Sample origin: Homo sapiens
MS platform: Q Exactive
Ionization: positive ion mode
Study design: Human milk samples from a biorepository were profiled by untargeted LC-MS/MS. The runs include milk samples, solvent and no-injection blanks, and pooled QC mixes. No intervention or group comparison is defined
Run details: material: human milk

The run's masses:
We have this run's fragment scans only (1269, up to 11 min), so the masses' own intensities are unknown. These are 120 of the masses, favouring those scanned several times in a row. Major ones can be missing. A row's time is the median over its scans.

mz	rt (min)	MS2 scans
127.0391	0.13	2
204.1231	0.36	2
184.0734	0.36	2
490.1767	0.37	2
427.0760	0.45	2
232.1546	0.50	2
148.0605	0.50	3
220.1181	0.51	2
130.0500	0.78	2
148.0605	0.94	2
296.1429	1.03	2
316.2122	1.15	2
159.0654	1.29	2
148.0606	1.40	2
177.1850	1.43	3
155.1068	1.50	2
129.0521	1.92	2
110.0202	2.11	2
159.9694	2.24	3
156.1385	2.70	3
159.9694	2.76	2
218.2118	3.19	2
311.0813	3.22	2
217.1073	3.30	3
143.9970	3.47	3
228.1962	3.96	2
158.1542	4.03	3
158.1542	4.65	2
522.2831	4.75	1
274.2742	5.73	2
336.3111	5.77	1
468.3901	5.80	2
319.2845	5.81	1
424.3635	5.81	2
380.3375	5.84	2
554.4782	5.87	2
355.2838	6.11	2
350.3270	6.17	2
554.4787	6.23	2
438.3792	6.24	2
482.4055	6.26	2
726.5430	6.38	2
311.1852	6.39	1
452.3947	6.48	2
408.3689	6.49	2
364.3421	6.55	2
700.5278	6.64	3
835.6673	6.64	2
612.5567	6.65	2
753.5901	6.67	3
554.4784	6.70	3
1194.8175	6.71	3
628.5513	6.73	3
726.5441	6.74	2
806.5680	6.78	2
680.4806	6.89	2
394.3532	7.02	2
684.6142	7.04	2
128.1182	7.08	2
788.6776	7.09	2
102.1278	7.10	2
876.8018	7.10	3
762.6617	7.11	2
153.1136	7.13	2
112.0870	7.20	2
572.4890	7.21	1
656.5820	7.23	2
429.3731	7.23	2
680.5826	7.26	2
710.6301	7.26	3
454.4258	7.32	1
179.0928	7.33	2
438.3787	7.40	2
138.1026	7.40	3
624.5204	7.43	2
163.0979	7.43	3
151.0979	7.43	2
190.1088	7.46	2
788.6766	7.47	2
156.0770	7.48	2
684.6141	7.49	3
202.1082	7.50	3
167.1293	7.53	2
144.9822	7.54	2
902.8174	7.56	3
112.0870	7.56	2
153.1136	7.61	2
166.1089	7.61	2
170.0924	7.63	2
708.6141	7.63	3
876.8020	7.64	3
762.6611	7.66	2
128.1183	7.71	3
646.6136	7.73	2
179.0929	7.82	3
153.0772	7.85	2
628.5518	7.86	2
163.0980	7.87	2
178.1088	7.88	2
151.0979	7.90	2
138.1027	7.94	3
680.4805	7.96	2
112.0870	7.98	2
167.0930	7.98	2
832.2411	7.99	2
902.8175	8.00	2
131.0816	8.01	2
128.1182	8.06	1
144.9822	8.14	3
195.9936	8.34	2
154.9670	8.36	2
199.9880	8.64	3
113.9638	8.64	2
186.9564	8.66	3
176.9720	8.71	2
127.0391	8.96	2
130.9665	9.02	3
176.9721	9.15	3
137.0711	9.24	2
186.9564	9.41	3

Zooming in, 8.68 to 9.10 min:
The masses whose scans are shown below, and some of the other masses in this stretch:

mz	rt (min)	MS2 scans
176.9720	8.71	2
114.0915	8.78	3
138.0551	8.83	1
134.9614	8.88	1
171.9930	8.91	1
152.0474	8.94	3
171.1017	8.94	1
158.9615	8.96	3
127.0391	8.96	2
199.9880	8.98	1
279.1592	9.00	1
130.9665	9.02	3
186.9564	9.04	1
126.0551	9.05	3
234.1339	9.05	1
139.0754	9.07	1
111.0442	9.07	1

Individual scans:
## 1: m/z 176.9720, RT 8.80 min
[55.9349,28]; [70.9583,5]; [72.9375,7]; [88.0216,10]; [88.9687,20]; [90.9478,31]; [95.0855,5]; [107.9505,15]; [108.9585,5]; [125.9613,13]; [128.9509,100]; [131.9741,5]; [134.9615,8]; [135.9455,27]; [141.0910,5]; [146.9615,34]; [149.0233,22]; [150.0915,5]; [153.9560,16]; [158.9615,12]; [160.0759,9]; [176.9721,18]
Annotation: Probably not a sample metabolite as such: iron adduct ion, FeC3H7NO4+. Estimated probability 0.92.

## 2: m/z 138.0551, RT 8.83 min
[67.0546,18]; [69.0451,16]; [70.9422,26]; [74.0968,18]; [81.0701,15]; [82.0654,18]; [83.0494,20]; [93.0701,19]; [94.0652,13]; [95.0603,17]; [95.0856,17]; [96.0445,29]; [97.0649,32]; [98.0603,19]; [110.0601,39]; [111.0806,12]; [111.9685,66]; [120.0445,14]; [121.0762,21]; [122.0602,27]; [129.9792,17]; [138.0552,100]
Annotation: Ion formula probably C7H8NO2+.

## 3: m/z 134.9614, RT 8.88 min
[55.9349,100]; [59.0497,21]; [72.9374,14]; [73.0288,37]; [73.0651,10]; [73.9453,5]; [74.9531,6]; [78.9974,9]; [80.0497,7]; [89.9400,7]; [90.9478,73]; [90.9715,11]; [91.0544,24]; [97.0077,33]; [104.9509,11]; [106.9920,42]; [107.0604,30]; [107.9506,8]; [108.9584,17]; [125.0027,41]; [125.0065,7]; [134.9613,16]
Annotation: Probably not a sample metabolite as such: iron adduct ion, FeCH5NO3+. Estimated probability 0.97.

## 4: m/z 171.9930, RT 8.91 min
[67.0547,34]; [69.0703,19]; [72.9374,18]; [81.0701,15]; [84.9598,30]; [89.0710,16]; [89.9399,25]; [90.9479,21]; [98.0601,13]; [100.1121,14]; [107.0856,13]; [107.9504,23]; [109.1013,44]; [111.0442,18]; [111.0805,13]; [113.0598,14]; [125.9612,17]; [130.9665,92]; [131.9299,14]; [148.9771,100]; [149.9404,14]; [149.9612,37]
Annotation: Probably not a sample metabolite as such: iron adduct ion, FeC4H8N2O2+. A better scan would help confirm this. Estimated probability 0.95.

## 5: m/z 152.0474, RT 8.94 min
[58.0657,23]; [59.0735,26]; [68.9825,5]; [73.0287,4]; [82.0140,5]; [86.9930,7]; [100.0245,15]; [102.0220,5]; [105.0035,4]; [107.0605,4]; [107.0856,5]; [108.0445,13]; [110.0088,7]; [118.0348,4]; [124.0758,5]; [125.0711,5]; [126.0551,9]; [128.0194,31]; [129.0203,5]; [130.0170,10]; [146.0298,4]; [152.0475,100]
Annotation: Composition C6H11KNO+; not identified further. Another ion of the same compound would help confirm this.

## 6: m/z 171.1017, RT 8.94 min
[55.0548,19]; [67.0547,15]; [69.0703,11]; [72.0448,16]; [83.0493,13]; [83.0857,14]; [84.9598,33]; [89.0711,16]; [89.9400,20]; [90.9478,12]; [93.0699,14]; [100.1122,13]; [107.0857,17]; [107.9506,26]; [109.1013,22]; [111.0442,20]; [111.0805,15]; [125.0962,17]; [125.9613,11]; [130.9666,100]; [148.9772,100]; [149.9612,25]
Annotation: C9H15O3+; most likely C9H14O3 as [M+H]+. No structure assigned. Much of the strong signal is not assigned to this ion.

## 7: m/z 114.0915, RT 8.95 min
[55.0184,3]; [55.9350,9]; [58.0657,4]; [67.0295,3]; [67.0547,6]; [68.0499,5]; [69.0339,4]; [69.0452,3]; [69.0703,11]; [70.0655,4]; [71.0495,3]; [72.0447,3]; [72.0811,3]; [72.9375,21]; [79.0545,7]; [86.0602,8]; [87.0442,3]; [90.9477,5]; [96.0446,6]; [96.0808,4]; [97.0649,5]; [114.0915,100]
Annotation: C6H12NO+; most likely C6H11NO as [M+H]+. No structure assigned. Estimated probability 0.76.
Peaks: 55.0184 C3H3O+; 58.0657 C3H8N+; 67.0547 C5H7+; 68.0499 C4H6N+; 69.0339 C4H5O+; 69.0703 C5H9+; 70.0655 C4H8N+; 71.0495 C4H7O+; 72.0447 C3H6NO+; 72.0811 C4H10N+; 79.0545 C6H7+; 86.0602 C4H8NO+; 96.0808 C6H10N+; 97.0649 C6H9O+; 114.0915 precursor
Structure candidates, most likely first: 0.27 Caprolactam, OC1=NCCCCC1 as [M+H]+; 0.04 Aminocaproic acid, NCCCCCC(=O)O as [M+H-H2O]+; 0.69 something else

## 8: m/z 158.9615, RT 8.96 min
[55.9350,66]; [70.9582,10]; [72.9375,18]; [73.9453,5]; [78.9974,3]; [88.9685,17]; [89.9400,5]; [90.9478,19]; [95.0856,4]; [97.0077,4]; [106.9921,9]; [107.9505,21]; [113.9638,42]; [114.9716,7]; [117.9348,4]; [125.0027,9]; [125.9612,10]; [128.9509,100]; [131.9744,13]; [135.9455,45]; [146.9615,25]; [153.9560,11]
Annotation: Likely salt cluster ion. Estimated probability 0.80.

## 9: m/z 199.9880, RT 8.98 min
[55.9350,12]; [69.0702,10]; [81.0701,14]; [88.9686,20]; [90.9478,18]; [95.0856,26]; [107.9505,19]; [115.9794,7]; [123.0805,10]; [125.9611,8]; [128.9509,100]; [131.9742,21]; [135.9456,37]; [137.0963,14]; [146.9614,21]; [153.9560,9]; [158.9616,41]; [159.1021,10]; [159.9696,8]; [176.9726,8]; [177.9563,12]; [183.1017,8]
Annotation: Likely inorganic or metal-containing ion. Estimated probability 0.80.

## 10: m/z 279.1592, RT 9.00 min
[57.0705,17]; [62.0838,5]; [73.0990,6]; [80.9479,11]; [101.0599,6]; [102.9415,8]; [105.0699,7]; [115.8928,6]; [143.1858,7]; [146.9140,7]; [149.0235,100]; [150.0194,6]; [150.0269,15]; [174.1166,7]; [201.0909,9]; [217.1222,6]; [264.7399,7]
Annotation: C16H23O4+; most likely C16H22O4 as [M+H]+. No structure assigned. Estimated probability 0.82. Likely class: Benzene and substituted derivatives.
Peaks: 57.0705 C4H9+; 101.0599 C5H9O2+; 105.0699 C8H9+; 149.0235 C8H5O3+; 201.0909 C13H13O2+; 217.1222 C14H17O2+
Structure candidates for C16H22O4 [M+H]+, most likely first: 0.17 Dibutyl phthalate, CCCCOC(=O)c1ccccc1C(=O)OCCCC; 0.10 O=C1CCC2(CC1)OOC1(O2)C2CC3CC(C2)CC1C3; 0.04 Diisobutyl phthalate, CC(C)COC(=O)c1ccccc1C(=O)OCC(C)C; 0.69 something else

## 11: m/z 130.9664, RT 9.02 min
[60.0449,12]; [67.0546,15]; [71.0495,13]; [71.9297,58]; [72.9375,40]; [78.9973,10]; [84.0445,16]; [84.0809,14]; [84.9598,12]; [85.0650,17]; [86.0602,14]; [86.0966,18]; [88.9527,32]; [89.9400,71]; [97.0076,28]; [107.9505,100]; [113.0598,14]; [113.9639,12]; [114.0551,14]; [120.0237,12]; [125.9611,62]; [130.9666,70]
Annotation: Probably not a sample metabolite as such: iron adduct ion, FeC2H5NO2+. Estimated probability 0.97.

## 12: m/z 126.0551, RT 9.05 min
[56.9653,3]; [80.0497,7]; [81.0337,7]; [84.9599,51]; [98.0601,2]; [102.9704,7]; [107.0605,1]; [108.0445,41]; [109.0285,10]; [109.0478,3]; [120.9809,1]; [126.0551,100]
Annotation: C6H8NO2+; most likely C6H7NO2 as [M+H]+. No structure assigned. Estimated probability 0.96. Likely class: Phenols.
Peaks: 80.0497 C5H6N+; 81.0337 C5H5O+; 108.0445 C6H6NO+; 109.0285 C6H5O2+; 126.0551 precursor
Structure candidates for C6H7NO2 [M+H]+, most likely first: 0.07 4-aminobenzene-1,3-diol, Nc1ccc(O)cc1O; 0.07 4-Aminocatechol, Nc1ccc(O)c(O)c1; 0.07 3-aminobenzene-1,2-diol, Nc1cccc(O)c1O; 0.05 2-aminobenzene-1,3-diol, Nc1c(O)cccc1O; 0.04 aminohydroquinone, Nc1cc(O)ccc1O; 0.70 something else

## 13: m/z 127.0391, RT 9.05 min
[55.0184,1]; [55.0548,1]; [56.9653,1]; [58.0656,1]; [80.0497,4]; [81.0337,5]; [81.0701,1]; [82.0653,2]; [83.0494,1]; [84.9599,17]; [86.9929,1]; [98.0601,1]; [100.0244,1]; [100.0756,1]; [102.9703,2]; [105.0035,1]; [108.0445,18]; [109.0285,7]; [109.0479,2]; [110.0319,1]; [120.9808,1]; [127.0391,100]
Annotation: Composition C6H7O3+; not identified further.

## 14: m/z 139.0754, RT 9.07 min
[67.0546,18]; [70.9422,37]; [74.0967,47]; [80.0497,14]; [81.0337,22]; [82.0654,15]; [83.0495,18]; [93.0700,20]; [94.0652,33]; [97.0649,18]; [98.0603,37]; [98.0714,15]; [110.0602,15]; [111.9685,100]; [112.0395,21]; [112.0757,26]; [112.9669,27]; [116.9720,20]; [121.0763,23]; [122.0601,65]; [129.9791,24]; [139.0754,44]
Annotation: C8H11O2+; most likely C8H10O2 as [M+H]+. No structure assigned. Much of the strong signal is not assigned to this ion.

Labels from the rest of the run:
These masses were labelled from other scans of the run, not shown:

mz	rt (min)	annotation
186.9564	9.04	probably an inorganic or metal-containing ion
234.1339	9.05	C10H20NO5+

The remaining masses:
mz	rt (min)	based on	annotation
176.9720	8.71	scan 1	probably an iron adduct ion
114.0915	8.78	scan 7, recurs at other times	probably C6H11NO [M+H]+ (perhaps background, or a peak's tail)
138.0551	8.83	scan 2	tentatively C7H8NO2+
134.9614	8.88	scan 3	probably an iron adduct ion
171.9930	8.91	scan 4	probably an iron adduct ion
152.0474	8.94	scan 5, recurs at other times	probably C6H11KNO+ (perhaps background, or a peak's tail)
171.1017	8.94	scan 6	probably C9H14O3 [M+H]+ (the spectrum may be mixed)
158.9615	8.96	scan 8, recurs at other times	probably a salt cluster ion (perhaps background, or a peak's tail)
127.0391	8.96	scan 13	probably C6H7O3+
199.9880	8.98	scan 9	probably an inorganic or metal-containing ion
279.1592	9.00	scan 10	probably C16H22O4 [M+H]+
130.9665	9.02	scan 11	probably an iron adduct ion
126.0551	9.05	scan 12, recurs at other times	probably C6H7NO2 [M+H]+ (perhaps background, or a peak's tail)
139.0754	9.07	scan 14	probably C8H10O2 [M+H]+ (the spectrum may be mixed)
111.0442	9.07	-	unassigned